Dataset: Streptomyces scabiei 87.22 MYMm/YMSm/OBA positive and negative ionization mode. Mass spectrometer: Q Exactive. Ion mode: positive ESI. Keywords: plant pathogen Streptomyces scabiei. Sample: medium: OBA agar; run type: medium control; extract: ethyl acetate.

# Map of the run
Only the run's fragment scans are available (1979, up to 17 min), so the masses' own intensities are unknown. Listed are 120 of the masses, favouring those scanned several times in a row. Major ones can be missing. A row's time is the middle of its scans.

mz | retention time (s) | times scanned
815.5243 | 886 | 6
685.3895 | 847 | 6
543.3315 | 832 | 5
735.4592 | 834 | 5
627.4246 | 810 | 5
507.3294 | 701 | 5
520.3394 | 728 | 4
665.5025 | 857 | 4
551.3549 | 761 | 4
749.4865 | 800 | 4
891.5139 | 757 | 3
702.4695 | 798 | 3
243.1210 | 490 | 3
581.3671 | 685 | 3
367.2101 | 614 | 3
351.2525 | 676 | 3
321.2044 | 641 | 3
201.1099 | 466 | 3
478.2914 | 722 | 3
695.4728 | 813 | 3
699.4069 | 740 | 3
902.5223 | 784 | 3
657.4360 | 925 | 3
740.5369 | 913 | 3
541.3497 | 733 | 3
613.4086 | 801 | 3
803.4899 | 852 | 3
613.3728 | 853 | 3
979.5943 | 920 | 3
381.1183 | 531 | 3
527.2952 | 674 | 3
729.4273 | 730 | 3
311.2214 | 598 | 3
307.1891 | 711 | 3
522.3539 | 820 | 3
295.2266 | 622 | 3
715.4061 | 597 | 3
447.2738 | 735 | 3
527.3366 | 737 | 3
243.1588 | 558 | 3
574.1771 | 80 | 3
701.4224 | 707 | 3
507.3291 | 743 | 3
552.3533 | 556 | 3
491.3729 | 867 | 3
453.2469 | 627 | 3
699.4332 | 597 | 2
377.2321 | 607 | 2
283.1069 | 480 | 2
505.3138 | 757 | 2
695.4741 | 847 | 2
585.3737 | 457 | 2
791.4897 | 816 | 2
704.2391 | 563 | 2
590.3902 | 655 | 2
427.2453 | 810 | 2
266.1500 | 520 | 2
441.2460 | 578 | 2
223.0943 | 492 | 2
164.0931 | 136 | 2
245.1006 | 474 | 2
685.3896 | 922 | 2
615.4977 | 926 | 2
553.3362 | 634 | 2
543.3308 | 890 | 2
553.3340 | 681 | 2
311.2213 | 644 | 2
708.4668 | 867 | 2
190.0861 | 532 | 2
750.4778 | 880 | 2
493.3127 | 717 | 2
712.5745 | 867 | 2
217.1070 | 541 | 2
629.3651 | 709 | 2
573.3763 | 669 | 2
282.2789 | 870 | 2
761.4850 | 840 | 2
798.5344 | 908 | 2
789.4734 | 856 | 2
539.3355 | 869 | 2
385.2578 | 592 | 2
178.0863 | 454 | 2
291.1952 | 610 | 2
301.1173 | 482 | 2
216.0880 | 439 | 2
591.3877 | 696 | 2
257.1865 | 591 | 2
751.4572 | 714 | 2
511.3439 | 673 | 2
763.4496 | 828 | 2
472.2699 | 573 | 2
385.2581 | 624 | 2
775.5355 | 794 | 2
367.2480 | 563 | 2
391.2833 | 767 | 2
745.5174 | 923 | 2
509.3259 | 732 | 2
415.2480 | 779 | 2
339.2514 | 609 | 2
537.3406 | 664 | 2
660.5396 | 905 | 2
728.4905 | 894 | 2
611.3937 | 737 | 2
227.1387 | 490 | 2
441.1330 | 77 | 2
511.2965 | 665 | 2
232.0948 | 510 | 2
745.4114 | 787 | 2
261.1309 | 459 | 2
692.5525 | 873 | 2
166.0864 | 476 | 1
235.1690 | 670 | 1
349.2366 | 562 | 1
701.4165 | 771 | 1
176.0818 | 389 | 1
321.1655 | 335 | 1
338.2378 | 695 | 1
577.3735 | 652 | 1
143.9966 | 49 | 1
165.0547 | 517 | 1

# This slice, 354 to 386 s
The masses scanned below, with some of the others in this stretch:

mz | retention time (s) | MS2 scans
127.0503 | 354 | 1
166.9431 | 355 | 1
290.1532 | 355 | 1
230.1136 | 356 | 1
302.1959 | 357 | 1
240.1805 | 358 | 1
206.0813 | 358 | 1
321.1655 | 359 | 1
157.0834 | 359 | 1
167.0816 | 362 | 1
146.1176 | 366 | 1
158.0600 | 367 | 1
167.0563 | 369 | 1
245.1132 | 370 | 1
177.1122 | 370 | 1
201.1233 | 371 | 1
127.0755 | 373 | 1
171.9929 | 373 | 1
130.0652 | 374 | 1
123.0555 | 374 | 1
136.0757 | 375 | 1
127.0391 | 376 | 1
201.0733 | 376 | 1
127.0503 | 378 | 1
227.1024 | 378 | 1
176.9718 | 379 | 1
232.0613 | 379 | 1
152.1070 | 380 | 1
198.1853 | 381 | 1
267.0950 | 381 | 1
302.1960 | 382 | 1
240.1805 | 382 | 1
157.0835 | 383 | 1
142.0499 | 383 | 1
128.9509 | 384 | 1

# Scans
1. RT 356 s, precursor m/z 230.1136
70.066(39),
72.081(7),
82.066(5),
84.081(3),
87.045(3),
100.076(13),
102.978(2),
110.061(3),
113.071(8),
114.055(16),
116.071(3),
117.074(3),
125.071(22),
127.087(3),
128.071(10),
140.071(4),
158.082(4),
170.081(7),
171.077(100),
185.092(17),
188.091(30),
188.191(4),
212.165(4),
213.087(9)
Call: Composition C9H16N3O4+; not identified further. Class: Carboxylic acids and derivatives.
Peak formulas, by exact mass: 70.066 C4H8N+; 72.081 C4H10N+; 82.066 C5H8N+; 100.076 C5H10NO+; 113.071 C5H9N2O+; 114.055 C5H8NO2+; 125.071 C6H9N2O+; 128.071 C6H10NO2+; 158.082 C7H12NO3+ (C2H4N2O lost); 170.081 C8H12NO3+ (CH4N2O lost); 171.077 C7H11N2O3+ (C2H5NO lost); 185.092 C8H13N2O3+ (CH3NO lost); 213.087 C9H13N2O4+ (NH3 lost)

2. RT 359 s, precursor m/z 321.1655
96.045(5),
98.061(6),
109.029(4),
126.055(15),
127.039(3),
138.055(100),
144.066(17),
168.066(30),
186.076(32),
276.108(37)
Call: Composition C13H25N2O7+; not identified further. Class: Organooxygen compounds.
Peak formulas, by exact mass: 96.045 C5H6NO+; 98.061 C5H8NO+; 126.055 C6H8NO2+; 138.055 C7H8NO2+; 144.066 C6H10NO3+; 168.066 C8H10NO3+; 186.076 C8H12NO4+; 276.108 C11H18NO7+ (C2H7N lost)

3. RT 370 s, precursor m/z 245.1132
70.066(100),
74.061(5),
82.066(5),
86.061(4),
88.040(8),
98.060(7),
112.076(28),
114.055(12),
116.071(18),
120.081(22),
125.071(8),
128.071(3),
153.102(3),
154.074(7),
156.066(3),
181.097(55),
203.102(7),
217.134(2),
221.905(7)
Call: C10H17N2O5+; most likely C10H16N2O5 as [M+H]+. No structure assigned. Class: Carboxylic acids and derivatives.
Possible structures for C10H16N2O5 [M+H]+ (probability): CC(=O)N1CCCC1C(=O)NC(CO)C(=O)O (in silico) (0.09); Prolylglutamic acid, O=C(O)CCC(NC(=O)C1CCCN1)C(=O)O (0.03); other (0.88)
Peak formulas, by exact mass: 70.066 C4H8N+; 74.061 C3H8NO+; 82.066 C5H8N+; 86.061 C4H8NO+; 88.040 C3H6NO2+; 98.060 C5H8NO+; 112.076 C6H10NO+; 114.055 C5H8NO2+; 116.071 C5H10NO2+; 120.081 C8H10N+; 125.071 C6H9N2O+; 181.097 C9H13N2O2+ (CH2O2 + H2O lost); 203.102 C8H15N2O4+ (C2H2O lost)

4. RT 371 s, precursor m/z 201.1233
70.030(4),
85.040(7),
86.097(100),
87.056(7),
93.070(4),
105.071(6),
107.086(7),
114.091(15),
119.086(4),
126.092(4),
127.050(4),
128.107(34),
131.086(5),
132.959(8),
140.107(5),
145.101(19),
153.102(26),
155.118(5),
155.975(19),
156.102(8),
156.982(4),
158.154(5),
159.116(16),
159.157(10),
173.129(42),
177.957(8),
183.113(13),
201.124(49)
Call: C9H17N2O3+; most likely C9H16N2O3 as [M+H]+. No structure assigned. Class: Carboxylic acids and derivatives.
Peak formulas, by exact mass: 70.030 C3H4NO+; 85.040 C3H5N2O+; 86.097 C5H12N+; 87.056 C3H7N2O+; 93.070 C7H9+; 105.071 C8H9+; 107.086 C8H11+ (CH6N2O3 lost); 114.091 C6H12NO+ (C3H5NO2 lost); 126.092 C7H12NO+ (C2H5NO2 lost); 128.107 C7H14NO+ (C2H3NO2 lost); 140.107 C8H14NO+ (CH3NO2 lost); 153.102 C8H13N2O+ (CH4O2 lost); 155.118 C8H15N2O+ (CH2O2 lost); 156.102 C8H14NO2+ (CH3NO lost); 173.129 C8H17N2O2+ (CO lost); 183.113 C9H15N2O2+ (H2O lost); 201.124 C9H17N2O3+ (precursor)

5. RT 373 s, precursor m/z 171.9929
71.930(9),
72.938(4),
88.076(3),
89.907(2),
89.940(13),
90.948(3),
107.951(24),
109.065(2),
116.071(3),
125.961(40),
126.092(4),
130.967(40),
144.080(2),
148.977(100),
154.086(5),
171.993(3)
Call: Reads as inorganic or metal-containing ion.

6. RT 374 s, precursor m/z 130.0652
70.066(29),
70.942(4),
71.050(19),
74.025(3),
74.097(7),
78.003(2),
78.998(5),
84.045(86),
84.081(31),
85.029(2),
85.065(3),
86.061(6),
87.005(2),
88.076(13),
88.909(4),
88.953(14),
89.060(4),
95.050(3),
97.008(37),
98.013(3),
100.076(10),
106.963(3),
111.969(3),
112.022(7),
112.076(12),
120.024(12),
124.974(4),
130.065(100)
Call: Best ion formula, uncertain: C9H8N+. Possibly formed in the source.

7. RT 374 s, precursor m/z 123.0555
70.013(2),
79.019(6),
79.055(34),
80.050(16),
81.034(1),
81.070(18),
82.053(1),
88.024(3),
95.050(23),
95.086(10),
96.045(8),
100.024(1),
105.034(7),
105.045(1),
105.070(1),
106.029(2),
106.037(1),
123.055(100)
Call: Composition C6H7N2O+; not identified further.

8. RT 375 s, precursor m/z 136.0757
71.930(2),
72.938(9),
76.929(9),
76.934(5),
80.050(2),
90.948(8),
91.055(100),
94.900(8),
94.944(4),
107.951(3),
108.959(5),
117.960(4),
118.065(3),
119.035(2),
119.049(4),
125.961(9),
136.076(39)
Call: Composition C8H10NO+; not identified further. A better scan would help confirm this.
Peak formulas, by exact mass: 91.055 C7H7+ (CH3NO lost); 136.076 C8H10NO+ (precursor)

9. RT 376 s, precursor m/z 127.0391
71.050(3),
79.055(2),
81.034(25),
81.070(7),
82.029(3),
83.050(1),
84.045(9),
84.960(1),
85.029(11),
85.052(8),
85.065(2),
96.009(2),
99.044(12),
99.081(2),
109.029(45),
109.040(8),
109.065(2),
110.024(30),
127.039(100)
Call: Composition C6H7O3+; not identified further. A better scan would help confirm this.
Peak formulas, by exact mass: 71.050 C4H7O+ (C2O2 lost); 81.034 C5H5O+ (CH2O2 lost); 85.029 C4H5O2+ (C2H2O lost); 99.044 C5H7O2+ (CO lost); 109.029 C6H5O2+ (H2O lost); 127.039 C6H7O3+ (precursor)

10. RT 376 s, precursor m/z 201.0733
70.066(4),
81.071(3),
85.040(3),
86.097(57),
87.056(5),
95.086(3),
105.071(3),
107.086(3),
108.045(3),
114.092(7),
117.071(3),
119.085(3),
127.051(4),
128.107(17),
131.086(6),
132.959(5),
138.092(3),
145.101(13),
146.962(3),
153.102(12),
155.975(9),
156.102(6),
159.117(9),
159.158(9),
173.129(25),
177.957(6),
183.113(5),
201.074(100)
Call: Low-mass fragments fit 127.051 C5H7N2O2+.

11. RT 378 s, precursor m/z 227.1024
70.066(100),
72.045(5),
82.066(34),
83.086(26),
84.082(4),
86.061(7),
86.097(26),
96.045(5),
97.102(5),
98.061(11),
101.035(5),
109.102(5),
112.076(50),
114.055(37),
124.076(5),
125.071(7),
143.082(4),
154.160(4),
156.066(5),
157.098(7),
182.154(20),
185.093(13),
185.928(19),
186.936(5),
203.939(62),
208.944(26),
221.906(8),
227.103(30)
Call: Best ion formula, uncertain: C10H15N2O4+.
Peak formulas, by exact mass: 70.066 C4H8N+; 72.045 C3H6NO+; 82.066 C5H8N+; 83.086 C6H11+; 84.082 C5H10N+; 86.061 C4H8NO+; 86.097 C5H12N+; 96.045 C5H6NO+; 97.102 C7H13+; 98.061 C5H8NO+; 101.035 C3H5N2O2+; 109.102 C8H13+; 112.076 C6H10NO+; 114.055 C5H8NO2+; 124.076 C7H10NO+; 125.071 C6H9N2O+; 156.066 C7H10NO3+ (C3H5NO lost); 157.098 C7H13N2O2+ (C3H2O2 lost); 185.093 C8H13N2O3+ (C2H2O lost); 227.103 C10H15N2O4+ (precursor)

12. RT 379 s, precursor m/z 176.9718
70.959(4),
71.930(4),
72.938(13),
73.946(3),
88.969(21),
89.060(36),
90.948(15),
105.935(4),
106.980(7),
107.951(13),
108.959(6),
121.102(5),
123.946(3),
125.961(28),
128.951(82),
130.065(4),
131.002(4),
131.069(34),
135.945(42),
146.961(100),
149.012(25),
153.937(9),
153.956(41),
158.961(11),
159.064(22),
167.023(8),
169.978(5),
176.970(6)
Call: Probably not a sample metabolite as such: iron adduct ion, FeC4H6N2ONa+.

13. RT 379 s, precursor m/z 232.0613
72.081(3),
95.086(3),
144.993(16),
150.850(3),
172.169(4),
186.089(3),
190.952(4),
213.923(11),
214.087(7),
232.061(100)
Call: No confident match or formula.

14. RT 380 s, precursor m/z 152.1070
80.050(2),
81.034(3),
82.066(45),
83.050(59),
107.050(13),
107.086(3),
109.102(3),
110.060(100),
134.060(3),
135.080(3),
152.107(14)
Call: Composition C9H14NO+; not identified further.
Peak formulas, by exact mass: 82.066 C5H8N+ (C4H6O lost); 83.050 C5H7O+ (C4H7N lost); 107.050 C7H7O+ (C2H7N lost); 110.060 C6H8NO+ (C3H6 lost); 152.107 C9H14NO+ (precursor)

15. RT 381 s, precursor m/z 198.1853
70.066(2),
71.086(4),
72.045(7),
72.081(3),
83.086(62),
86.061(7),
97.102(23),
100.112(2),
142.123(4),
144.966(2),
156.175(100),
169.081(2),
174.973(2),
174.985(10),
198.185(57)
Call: C12H24NO+; most likely C12H23NO as [M+H]+. No structure assigned.
Peak formulas, by exact mass: 72.045 C3H6NO+; 83.086 C6H11+; 86.061 C4H8NO+; 97.102 C7H13+; 156.175 C10H22N+ (C2H2O lost); 198.185 C12H24NO+ (precursor)

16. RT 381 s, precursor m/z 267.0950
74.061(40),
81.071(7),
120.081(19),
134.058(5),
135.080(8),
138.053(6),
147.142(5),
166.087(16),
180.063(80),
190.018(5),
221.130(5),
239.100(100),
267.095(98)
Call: C10H16N2NaO5+; most likely C10H16N2O5 as [M+Na]+. No structure assigned. Class: Carboxylic acids and derivatives. This ion alone may not settle the call.
Peak formulas, by exact mass: 74.061 C3H8NO+; 81.071 C6H9+; 120.081 C8H10N+; 134.058 C6H9NNaO+; 135.080 C9H11O+; 138.053 C5H9NNaO2+; 166.087 C9H12NO2+; 180.063 C7H11NNaO3+ (C3H5NO2 lost); 239.100 C9H16N2NaO4+ (CO lost); 267.095 C10H16N2NaO5+ (precursor)

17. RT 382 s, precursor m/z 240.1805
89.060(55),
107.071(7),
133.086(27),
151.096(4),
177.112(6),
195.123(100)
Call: [M+NH4]+ of C10H22O5, probably 3,6,9,12-Tetraoxatetradecan-1-ol, CCOCCOCCOCCOCCO. Class: Organooxygen compounds.
Possible structures for C10H22O5 [M+NH4]+ (probability): 3,6,9,12-Tetraoxatetradecan-1-ol, CCOCCOCCOCCOCCO (0.73); other (0.27)
Peak formulas, by exact mass: 89.060 C4H9O2+; 107.071 C4H11O3+; 177.112 C8H17O4+; 195.123 C8H19O5+ (C2H7N lost)

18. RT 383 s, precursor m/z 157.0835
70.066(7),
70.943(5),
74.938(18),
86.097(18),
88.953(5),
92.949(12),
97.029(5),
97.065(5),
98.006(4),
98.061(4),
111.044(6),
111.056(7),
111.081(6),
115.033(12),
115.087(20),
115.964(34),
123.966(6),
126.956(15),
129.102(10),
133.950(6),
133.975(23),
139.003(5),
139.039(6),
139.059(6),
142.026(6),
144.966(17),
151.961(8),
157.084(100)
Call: Low-mass fragments fit 115.087 C5H11N2O+, 111.056 C5H7N2O+, 111.044 C6H7O2+, 98.061 C5H8NO+, 97.029 C5H5O2+.

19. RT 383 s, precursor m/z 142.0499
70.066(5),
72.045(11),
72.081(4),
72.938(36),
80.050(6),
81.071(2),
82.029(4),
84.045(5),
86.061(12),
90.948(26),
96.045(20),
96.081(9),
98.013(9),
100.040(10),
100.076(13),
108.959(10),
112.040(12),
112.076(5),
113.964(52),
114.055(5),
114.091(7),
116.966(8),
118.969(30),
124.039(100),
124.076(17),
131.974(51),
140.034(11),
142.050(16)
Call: C6H8NO3+; most likely C6H7NO3 as [M+H]+. No structure assigned.

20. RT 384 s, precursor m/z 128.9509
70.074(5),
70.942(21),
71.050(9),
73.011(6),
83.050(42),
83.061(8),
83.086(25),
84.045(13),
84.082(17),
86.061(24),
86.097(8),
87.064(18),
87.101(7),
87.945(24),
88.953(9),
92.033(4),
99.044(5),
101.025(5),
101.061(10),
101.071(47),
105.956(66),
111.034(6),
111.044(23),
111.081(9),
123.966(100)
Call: Unassigned.

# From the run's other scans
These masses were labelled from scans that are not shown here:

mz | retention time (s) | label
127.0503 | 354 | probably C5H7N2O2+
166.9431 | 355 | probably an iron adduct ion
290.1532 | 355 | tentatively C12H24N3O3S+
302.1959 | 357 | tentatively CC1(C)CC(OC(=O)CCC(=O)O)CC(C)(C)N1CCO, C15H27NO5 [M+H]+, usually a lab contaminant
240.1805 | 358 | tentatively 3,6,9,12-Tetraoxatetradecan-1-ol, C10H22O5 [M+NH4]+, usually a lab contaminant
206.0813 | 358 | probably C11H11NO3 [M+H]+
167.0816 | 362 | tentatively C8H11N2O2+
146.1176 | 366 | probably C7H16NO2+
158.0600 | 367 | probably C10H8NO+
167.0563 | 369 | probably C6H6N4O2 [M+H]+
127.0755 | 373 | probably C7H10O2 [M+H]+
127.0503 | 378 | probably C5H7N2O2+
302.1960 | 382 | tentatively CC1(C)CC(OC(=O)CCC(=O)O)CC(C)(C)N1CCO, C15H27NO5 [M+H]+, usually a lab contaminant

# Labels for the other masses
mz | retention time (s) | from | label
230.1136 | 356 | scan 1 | C9H16N3O4+
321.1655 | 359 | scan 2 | C13H25N2O7+
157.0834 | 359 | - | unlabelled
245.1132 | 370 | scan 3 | probably C10H16N2O5 [M+H]+
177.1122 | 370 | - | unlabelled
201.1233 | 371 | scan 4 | probably C9H16N2O3 [M+H]+
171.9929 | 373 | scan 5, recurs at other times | probably an inorganic or metal-containing ion (perhaps background, or a peak's tail)
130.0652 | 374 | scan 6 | tentatively C9H8N+
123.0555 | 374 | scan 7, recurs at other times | probably C6H7N2O+ (perhaps background, or a peak's tail)
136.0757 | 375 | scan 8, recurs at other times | probably C8H10NO+ (perhaps background, or a peak's tail)
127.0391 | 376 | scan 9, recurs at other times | probably C6H7O3+ (perhaps background, or a peak's tail)
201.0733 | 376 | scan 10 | unlabelled
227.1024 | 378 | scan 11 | tentatively C10H15N2O4+
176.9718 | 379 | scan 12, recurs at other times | probably an iron adduct ion (perhaps background, or a peak's tail)
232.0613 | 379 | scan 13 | unlabelled
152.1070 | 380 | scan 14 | C9H14NO+
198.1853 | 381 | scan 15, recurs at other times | probably C12H23NO [M+H]+ (perhaps background, or a peak's tail)
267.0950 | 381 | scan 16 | probably C10H16N2O5 [M+Na]+
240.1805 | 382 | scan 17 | likely 3,6,9,12-Tetraoxatetradecan-1-ol, C10H22O5 [M+NH4]+, usually a lab contaminant
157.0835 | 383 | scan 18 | unlabelled
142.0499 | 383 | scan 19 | probably C6H7NO3 [M+H]+
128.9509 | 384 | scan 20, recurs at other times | unlabelled (perhaps background, or a peak's tail)